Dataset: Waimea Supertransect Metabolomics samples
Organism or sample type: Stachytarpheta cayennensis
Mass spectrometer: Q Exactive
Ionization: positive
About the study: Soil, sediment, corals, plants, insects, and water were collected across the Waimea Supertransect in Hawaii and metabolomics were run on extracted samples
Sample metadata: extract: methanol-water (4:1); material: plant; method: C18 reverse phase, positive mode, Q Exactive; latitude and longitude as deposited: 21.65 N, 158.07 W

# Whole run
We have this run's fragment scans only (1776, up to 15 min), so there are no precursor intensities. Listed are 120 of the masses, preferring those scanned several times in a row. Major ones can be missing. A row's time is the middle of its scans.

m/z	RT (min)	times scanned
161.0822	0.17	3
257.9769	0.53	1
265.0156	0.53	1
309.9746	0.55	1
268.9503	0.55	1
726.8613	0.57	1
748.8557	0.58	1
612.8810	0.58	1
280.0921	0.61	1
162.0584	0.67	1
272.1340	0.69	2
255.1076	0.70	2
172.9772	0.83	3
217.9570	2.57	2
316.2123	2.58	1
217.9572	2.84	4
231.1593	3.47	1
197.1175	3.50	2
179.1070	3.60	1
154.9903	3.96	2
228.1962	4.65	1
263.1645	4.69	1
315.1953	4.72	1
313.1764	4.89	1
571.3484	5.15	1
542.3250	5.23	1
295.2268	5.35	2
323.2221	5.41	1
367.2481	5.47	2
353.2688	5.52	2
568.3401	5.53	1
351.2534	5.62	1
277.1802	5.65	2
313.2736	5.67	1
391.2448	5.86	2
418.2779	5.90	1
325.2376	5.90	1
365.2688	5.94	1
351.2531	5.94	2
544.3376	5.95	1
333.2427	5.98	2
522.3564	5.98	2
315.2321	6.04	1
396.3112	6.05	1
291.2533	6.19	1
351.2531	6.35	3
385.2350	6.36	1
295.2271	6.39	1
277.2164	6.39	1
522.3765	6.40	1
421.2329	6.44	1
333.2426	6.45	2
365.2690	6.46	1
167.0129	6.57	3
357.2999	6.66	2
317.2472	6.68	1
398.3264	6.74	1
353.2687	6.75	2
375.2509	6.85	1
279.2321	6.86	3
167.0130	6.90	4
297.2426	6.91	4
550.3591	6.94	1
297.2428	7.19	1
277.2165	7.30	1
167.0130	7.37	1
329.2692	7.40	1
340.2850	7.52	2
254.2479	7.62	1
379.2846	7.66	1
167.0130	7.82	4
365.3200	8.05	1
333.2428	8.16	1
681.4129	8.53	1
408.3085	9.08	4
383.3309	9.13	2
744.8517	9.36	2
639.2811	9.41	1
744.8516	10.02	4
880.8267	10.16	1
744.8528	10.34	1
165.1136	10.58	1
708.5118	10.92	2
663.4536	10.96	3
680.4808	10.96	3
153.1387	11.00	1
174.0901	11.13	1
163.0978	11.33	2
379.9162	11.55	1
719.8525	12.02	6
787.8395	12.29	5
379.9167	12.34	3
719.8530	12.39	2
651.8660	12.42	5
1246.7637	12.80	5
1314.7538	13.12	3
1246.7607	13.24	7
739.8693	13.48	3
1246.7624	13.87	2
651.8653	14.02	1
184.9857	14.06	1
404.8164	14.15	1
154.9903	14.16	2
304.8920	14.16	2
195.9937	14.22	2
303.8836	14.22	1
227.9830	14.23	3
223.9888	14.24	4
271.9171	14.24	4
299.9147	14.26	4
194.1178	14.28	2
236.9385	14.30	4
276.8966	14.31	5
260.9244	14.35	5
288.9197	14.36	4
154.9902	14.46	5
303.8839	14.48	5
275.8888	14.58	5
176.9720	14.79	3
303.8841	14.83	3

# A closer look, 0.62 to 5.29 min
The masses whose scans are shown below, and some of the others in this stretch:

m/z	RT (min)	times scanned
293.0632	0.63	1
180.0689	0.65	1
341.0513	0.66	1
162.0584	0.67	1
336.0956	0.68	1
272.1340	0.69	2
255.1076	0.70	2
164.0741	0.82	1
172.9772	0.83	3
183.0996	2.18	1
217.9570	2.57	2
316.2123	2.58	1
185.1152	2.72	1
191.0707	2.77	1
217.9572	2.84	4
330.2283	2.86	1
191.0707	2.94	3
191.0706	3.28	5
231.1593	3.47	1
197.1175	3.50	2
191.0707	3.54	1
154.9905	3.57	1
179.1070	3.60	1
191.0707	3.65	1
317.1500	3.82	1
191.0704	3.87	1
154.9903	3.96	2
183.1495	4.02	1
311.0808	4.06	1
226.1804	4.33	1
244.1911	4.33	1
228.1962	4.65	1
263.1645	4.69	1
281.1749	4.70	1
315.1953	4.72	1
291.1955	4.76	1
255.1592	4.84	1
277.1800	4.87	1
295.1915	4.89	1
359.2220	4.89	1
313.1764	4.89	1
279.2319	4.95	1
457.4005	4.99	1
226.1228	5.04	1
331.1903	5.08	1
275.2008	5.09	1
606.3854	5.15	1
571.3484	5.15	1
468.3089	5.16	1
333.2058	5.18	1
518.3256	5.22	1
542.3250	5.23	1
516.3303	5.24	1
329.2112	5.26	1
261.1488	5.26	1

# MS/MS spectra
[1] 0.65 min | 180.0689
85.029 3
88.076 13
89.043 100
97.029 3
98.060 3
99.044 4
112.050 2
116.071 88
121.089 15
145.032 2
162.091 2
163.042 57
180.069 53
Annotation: The ion is C6H14NO3S+.
Fragment ions: 180.069 C6H14NO3S+ precursor | 163.042 C6H11O3S+ (loss of NH3) | 116.071 C5H10NO2+ (loss of CH4OS) | 89.043 C4H9S+ (loss of C2H5NO3) | 88.076 C4H10NO+ (loss of C2H4O2S)

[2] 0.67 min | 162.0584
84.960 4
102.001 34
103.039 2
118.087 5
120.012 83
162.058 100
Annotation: Likely formula C6H11NO2S ([M+H]+, ion C6H12NO2S+).
Fragment ions: 162.058 C6H12NO2S+ precursor | 120.012 C3H6NO2S+ (loss of C3H6) | 118.087 C5H12NO2+ (loss of CS) | 102.001 C3H4NOS+ (loss of C3H8O)

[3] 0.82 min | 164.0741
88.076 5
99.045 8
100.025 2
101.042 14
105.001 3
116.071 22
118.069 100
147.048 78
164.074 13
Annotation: The ion is C6H14NO2S+. Likely class: Carboxylic acids and derivatives.
Fragment ions: 164.074 C6H14NO2S+ precursor | 147.048 C6H11O2S+ (loss of NH3) | 118.069 C5H12NS+ (loss of CH2O2) | 116.071 C5H10NO2+ (loss of CH4S) | 101.042 C5H9S+ (loss of CH5NO2) | 99.045 C5H7O2+ | 88.076 C4H10NO+ (loss of C2H4OS)

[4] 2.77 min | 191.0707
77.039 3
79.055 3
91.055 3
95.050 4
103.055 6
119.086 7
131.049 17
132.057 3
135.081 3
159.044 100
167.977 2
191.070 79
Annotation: The ion is C11H11O3+.
Fragment ions: 191.070 C11H11O3+ precursor | 159.044 C10H7O2+ (loss of CH4O) | 131.049 C9H7O+ (loss of C2H4O2) | 119.086 C9H11+ (loss of C2O3) | 103.055 C8H7+ (loss of C3H4O3) | 95.050 C6H7O+ (loss of C5H4O2)

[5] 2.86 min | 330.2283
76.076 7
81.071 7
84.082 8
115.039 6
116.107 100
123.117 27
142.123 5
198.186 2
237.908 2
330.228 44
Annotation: Likely formula C17H31NO5 ([M+H]+, ion C17H32NO5+). Likely class: Fatty Acyls.
Fragment ions: 330.228 C17H32NO5+ precursor | 142.123 C8H16NO+ | 123.117 C9H15+ | 116.107 C6H14NO+ | 115.039 C5H7O3+ | 84.082 C5H10N+ | 81.071 C6H9+ | 76.076 C3H10NO+
Possible structures for C17H31NO5 [M+H]+ (probability): COCCN1C(C)(C)CC(OC(=O)CCCC(=O)O)CC1(C)C (in silico): 0.09 | COCCN1C(C)(C)CC(OC(=O)CCC(=O)OC)CC1(C)C (in silico): 0.06 | something else: 0.85

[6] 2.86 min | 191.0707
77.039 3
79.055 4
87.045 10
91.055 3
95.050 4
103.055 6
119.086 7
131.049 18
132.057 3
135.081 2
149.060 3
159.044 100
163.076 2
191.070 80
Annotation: The ion is C11H11O3+.
Fragment ions: 191.070 C11H11O3+ precursor | 159.044 C10H7O2+ (loss of CH4O) | 131.049 C9H7O+ (loss of C2H4O2) | 119.086 C9H11+ (loss of C2O3) | 103.055 C8H7+ (loss of C3H4O3) | 87.045 C4H7O2+ | 79.055 C6H7+

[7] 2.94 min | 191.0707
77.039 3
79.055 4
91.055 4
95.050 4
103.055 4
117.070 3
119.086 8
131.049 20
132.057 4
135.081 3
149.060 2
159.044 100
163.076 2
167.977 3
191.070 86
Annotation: The ion is C11H11O3+.
Fragment ions: 191.070 C11H11O3+ precursor | 159.044 C10H7O2+ (loss of CH4O) | 131.049 C9H7O+ (loss of C2H4O2) | 119.086 C9H11+ (loss of C2O3) | 103.055 C8H7+ (loss of C3H4O3) | 95.050 C6H7O+ (loss of C5H4O2)

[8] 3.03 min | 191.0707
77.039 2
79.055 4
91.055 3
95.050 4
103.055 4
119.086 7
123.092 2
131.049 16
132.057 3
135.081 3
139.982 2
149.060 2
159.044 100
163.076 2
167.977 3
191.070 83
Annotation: The ion is C11H11O3+.
Fragment ions: 191.070 C11H11O3+ precursor | 159.044 C10H7O2+ (loss of CH4O) | 131.049 C9H7O+ (loss of C2H4O2) | 119.086 C9H11+ (loss of C2O3) | 103.055 C8H7+ (loss of C3H4O3) | 95.050 C6H7O+ (loss of C5H4O2)

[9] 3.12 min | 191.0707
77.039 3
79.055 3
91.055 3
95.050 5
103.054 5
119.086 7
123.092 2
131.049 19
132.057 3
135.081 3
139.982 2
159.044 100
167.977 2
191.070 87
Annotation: The ion is C11H11O3+.
Fragment ions: 191.070 C11H11O3+ precursor | 159.044 C10H7O2+ (loss of CH4O) | 131.049 C9H7O+ (loss of C2H4O2) | 119.086 C9H11+ (loss of C2O3) | 103.054 C8H7+ (loss of C3H4O3) | 95.050 C6H7O+ (loss of C5H4O2)

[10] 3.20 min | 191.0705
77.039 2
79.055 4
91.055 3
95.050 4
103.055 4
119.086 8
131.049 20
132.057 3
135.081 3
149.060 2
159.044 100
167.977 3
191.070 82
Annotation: The ion is C11H11O3+.
Fragment ions: 191.070 C11H11O3+ precursor | 159.044 C10H7O2+ (loss of CH4O) | 131.049 C9H7O+ (loss of C2H4O2) | 119.086 C9H11+ (loss of C2O3) | 103.055 C8H7+ (loss of C3H4O3) | 95.050 C6H7O+ (loss of C5H4O2)

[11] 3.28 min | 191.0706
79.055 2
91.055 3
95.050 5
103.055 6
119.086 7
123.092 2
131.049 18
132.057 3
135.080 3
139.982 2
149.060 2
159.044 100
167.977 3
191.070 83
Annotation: The ion is C11H11O3+.
Fragment ions: 191.070 C11H11O3+ precursor | 159.044 C10H7O2+ (loss of CH4O) | 131.049 C9H7O+ (loss of C2H4O2) | 119.086 C9H11+ (loss of C2O3) | 103.055 C8H7+ (loss of C3H4O3) | 95.050 C6H7O+ (loss of C5H4O2)

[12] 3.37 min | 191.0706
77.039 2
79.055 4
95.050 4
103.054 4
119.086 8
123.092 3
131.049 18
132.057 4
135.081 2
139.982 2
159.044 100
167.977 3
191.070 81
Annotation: The ion is C11H11O3+.
Fragment ions: 191.070 C11H11O3+ precursor | 159.044 C10H7O2+ (loss of CH4O) | 131.049 C9H7O+ (loss of C2H4O2) | 119.086 C9H11+ (loss of C2O3) | 95.050 C6H7O+ (loss of C5H4O2) | 79.055 C6H7+

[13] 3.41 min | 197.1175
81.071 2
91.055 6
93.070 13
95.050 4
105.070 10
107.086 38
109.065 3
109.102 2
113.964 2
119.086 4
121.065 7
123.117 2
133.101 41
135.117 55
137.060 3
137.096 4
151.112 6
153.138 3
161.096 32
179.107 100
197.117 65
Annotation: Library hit: Loliolide; C11H16O3; [M+H]+; CC1(C)CC(O)CC2(C)OC(=O)C=C12. Compound class: Organoheterocyclic compounds / Benzofurans.
Fragment ions: 197.117 C11H17O3+ precursor | 179.107 C11H15O2+ (loss of H2O) | 161.096 C11H13O+ (loss of 2 H2O) | 151.112 C10H15O+ (loss of CH2O2) | 137.096 C9H13O+ (loss of C2H4O2) | 137.060 C8H9O2+ (loss of C3H8O) | 135.117 C10H15+ (loss of CH2O3) | 133.101 C10H13+ (loss of CH2O2 + H2O) | 123.117 C9H15+ (loss of C2H2O3) | 121.065 C8H9O+ (loss of C3H8O2) | 119.086 C9H11+ (loss of C2H6O3) | 109.102 C8H13+ (loss of C3H4O3) | 109.065 C7H9O+ (loss of C4H8O2) | 107.086 C8H11+ (loss of C3H6O3) | 105.070 C8H9+ (loss of C3H8O3) | 95.050 C6H7O+ | 93.070 C7H9+ | 91.055 C7H7+ | 81.071 C6H9+

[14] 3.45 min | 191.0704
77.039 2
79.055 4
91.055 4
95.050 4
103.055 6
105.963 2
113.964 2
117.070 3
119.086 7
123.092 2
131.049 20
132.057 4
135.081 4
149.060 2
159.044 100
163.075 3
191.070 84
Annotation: The ion is C11H11O3+.
Fragment ions: 191.070 C11H11O3+ precursor | 159.044 C10H7O2+ (loss of CH4O) | 131.049 C9H7O+ (loss of C2H4O2) | 119.086 C9H11+ (loss of C2O3) | 103.055 C8H7+ (loss of C3H4O3) | 95.050 C6H7O+ (loss of C5H4O2) | 79.055 C6H7+

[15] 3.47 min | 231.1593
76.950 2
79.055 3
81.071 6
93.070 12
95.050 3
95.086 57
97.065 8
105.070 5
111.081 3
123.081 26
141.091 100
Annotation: Likely formula C12H22O4 ([M+H]+, ion C12H23O4+).
Fragment ions: 141.091 C8H13O2+ (loss of C4H10O2) | 123.081 C8H11O+ | 105.070 C8H9+ | 97.065 C6H9O+ | 95.086 C7H11+ | 93.070 C7H9+ | 81.071 C6H9+

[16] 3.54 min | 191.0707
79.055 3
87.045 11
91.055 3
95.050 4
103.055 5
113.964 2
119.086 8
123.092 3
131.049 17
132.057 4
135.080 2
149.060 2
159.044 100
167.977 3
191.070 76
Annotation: The ion is C11H11O3+.
Fragment ions: 191.070 C11H11O3+ precursor | 159.044 C10H7O2+ (loss of CH4O) | 131.049 C9H7O+ (loss of C2H4O2) | 119.086 C9H11+ (loss of C2O3) | 103.055 C8H7+ (loss of C3H4O3) | 95.050 C6H7O+ (loss of C5H4O2) | 87.045 C4H7O2+

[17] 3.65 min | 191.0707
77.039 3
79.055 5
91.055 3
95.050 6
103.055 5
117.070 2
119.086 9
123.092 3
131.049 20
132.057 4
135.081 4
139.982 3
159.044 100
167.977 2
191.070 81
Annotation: The ion is C11H11O3+.
Fragment ions: 191.070 C11H11O3+ precursor | 159.044 C10H7O2+ (loss of CH4O) | 131.049 C9H7O+ (loss of C2H4O2) | 119.086 C9H11+ (loss of C2O3) | 103.055 C8H7+ (loss of C3H4O3) | 95.050 C6H7O+ (loss of C5H4O2) | 79.055 C6H7+

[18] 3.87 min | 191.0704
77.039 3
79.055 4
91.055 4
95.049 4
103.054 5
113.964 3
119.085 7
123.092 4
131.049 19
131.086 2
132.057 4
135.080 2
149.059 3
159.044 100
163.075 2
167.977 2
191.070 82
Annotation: The ion is C11H11O3+.
Fragment ions: 191.070 C11H11O3+ precursor | 159.044 C10H7O2+ (loss of CH4O) | 131.049 C9H7O+ (loss of C2H4O2) | 119.085 C9H11+ (loss of C2O3) | 103.054 C8H7+ (loss of C3H4O3) | 95.049 C6H7O+ (loss of C5H4O2) | 79.055 C6H7+

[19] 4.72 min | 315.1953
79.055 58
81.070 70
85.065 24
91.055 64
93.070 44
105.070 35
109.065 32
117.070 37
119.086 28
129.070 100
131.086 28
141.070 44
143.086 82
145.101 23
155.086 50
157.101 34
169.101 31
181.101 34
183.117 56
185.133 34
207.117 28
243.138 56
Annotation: The ion is C20H27O3+.
Fragment ions: 243.138 C16H19O2+ (loss of C4H8O) | 185.133 C14H17+ | 183.117 C14H15+ | 181.101 C14H13+ | 169.101 C13H13+ | 157.101 C12H13+ | 155.086 C12H11+ | 145.101 C11H13+ | 143.086 C11H11+ | 141.070 C11H9+ | 131.086 C10H11+ | 129.070 C10H9+ | 119.086 C9H11+ | 117.070 C9H9+ | 109.065 C7H9O+ | 105.070 C8H9+ | 93.070 C7H9+ | 91.055 C7H7+ | 85.065 C5H9O+ | 81.070 C6H9+ | 79.055 C6H7+

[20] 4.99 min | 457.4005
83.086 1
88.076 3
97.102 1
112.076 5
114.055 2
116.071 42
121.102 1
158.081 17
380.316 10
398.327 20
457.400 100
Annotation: The ion is C26H53N2O4+.
Fragment ions: 457.400 C26H53N2O4+ precursor | 398.327 C23H44NO4+ (loss of C3H9N) | 158.081 C7H12NO3+ | 116.071 C5H10NO2+ | 112.076 C6H10NO+ | 88.076 C4H10NO+

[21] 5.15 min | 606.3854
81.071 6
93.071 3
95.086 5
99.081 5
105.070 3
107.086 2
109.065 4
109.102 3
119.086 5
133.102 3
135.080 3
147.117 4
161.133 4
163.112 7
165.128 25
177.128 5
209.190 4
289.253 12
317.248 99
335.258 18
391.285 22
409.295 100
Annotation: Best ion formula, uncertain: C30H56NO11+.
Fragment ions: 409.295 C24H41O5+ | 317.248 C21H33O2+ | 289.253 C20H33O+ | 177.128 C12H17O+ | 165.128 C11H17O+ | 163.112 C11H15O+ | 119.086 C9H11+ | 99.081 C6H11O+ | 95.086 C7H11+ | 81.071 C6H9+

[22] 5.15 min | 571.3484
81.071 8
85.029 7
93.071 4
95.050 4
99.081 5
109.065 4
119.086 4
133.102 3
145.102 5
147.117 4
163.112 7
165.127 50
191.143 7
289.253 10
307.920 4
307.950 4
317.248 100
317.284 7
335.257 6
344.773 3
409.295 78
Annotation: Formula: undetermined. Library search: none.

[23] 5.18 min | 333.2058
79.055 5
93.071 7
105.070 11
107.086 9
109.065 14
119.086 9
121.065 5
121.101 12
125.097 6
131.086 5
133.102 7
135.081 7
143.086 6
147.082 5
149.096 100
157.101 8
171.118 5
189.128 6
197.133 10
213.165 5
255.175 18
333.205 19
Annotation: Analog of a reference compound (CC(C)C1=CC2=CCC3C(C)(C(=O)O)CCCC3(C)C2CC1=O); mass difference +15.9949, +O. So [M+H]+ of C20H28O4. The formula is firmer than the structure.
Fragment ions: 333.205 C20H29O4+ precursor | 197.133 C15H17+ | 189.128 C13H17O+ | 171.118 C13H15+ | 157.101 C12H13+ | 149.096 C10H13O+ | 147.082 C10H11O+ | 143.086 C11H11+ | 135.081 C9H11O+ | 133.102 C10H13+ | 131.086 C10H11+ | 125.097 C8H13O+ | 121.101 C9H13+ | 121.065 C8H9O+ | 119.086 C9H11+ | 109.065 C7H9O+ | 107.086 C8H11+ | 105.070 C8H9+ | 93.071 C7H9+ | 79.055 C6H7+

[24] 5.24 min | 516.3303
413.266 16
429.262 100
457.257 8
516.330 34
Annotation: Best ion formula, uncertain: C28H47NNaO6+.
Fragment ions: 516.330 C28H47NNaO6+ precursor | 457.257 C25H38NaO6+ (loss of C3H9N) | 429.262 C24H38NaO5+ (loss of C4H9NO) | 413.266 C24H38NaO4+

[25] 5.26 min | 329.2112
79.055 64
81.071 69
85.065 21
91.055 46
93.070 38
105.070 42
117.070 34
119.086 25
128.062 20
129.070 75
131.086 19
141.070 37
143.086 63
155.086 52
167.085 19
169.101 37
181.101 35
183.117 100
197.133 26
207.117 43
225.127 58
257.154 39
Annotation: The ion is C21H29O3+.
Fragment ions: 257.154 C17H21O2+ (loss of C4H8O) | 225.127 C16H17O+ | 197.133 C15H17+ | 183.117 C14H15+ | 181.101 C14H13+ | 169.101 C13H13+ | 155.086 C12H11+ | 143.086 C11H11+ | 141.070 C11H9+ | 131.086 C10H11+ | 129.070 C10H9+ | 128.062 C10H8+• | 119.086 C9H11+ | 117.070 C9H9+ | 105.070 C8H9+ | 93.070 C7H9+ | 91.055 C7H7+ | 85.065 C5H9O+ | 81.071 C6H9+ | 79.055 C6H7+

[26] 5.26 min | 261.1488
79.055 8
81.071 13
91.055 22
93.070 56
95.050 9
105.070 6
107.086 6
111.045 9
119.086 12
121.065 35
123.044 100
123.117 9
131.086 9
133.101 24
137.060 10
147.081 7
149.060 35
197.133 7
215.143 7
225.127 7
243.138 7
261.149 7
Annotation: The ion is C16H21O3+.
Fragment ions: 261.149 C16H21O3+ precursor | 243.138 C16H19O2+ (loss of H2O) | 225.127 C16H17O+ (loss of 2 H2O) | 215.143 C15H19O+ (loss of CH2O2) | 197.133 C15H17+ (loss of CH2O2 + H2O) | 149.060 C9H9O2+ | 147.081 C10H11O+ | 137.060 C8H9O2+ | 133.101 C10H13+ | 131.086 C10H11+ | 123.117 C9H15+ | 123.044 C7H7O2+ | 121.065 C8H9O+ | 119.086 C9H11+ | 111.045 C6H7O2+ | 107.086 C8H11+ | 105.070 C8H9+ | 95.050 C6H7O+ | 93.070 C7H9+ | 91.055 C7H7+ | 81.071 C6H9+ | 79.055 C6H7+

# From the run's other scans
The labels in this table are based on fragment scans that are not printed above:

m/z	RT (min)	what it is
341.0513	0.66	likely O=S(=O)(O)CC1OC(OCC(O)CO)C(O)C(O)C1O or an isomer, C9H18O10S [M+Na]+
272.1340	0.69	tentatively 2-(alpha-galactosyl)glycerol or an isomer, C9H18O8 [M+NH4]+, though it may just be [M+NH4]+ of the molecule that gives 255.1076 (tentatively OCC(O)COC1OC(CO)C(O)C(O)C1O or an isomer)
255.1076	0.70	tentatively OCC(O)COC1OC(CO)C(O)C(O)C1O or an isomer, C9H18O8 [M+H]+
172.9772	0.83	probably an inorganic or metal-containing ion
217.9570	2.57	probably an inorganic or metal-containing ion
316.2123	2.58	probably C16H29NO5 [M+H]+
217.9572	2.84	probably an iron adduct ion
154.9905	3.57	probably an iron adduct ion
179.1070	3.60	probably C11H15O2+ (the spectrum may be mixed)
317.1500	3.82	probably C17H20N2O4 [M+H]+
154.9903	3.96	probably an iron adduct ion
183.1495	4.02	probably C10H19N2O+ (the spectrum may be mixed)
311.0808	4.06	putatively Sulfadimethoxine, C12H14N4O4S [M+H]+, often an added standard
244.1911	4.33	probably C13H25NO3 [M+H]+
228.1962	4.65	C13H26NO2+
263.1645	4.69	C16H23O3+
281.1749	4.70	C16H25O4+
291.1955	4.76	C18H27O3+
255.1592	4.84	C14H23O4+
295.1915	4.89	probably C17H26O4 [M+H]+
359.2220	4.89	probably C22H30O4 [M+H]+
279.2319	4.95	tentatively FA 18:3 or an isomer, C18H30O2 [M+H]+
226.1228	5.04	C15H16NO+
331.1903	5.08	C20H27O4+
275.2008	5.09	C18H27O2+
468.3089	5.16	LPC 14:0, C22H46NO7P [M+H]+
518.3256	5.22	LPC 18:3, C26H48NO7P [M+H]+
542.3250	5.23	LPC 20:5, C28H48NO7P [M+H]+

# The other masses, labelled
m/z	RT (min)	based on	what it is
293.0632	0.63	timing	probably [M+K]+ of the molecule that gives 255.1076 (tentatively OCC(O)COC1OC(CO)C(O)C(O)C1O or an isomer)
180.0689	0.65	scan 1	C6H14NO3S+
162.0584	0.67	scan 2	probably C6H11NO2S [M+H]+
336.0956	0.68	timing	probably [M+NH4]+ of the molecule that gives 341.0513 (likely O=S(=O)(O)CC1OC(OCC(O)CO)C(O)C(O)C1O or an isomer)
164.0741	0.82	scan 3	C6H14NO2S+
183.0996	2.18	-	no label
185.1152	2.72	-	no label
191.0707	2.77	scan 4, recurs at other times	C11H11O3+ (perhaps background, or a peak's tail)
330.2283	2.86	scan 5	probably C17H31NO5 [M+H]+
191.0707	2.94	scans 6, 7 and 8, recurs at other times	C11H11O3+ (perhaps background, or a peak's tail)
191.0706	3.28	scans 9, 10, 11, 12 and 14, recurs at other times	C11H11O3+ (perhaps background, or a peak's tail)
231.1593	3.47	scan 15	probably C12H22O4 [M+H]+
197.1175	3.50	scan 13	putatively Loliolide, C11H16O3 [M+H]+
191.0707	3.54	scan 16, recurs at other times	C11H11O3+ (perhaps background, or a peak's tail)
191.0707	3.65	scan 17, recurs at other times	C11H11O3+ (perhaps background, or a peak's tail)
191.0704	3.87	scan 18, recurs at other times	C11H11O3+ (perhaps background, or a peak's tail)
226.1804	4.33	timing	probably [M+H-H2O]+ of the molecule that gives 244.1911 (C13H25NO3)
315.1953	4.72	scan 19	C20H27O3+
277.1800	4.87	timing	probably [M+H-H2O]+ of the molecule that gives 295.1915 (C17H26O4)
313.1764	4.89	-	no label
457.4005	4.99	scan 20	C26H53N2O4+
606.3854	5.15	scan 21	tentatively C30H56NO11+
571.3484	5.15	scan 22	no label
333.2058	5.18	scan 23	probably C20H28O4 [M+H]+
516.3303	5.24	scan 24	tentatively C28H47NNaO6+
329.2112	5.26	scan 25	C21H29O3+
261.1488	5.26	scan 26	C16H21O3+

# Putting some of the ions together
- At 0.66 min, 2 masses probably come from one molecule, likely O=S(=O)(O)CC1OC(OCC(O)CO)C(O)C(O)C1O or an isomer (C9H18O10S): 341.0513 [M+Na]+ and 336.0956 [M+NH4]+.
- At 0.70 min, 2 masses probably come from one molecule, tentatively OCC(O)COC1OC(CO)C(O)C(O)C1O or an isomer (C9H18O8): 255.1076 [M+H]+ and 293.0632 [M+K]+.
- At 4.33 min, 2 masses probably come from one molecule, C13H25NO3: 244.1911 [M+H]+ and 226.1804 [M+H-H2O]+.
- At 4.89 min, 2 masses probably come from one molecule, C17H26O4: 295.1915 [M+H]+ and 277.1800 [M+H-H2O]+.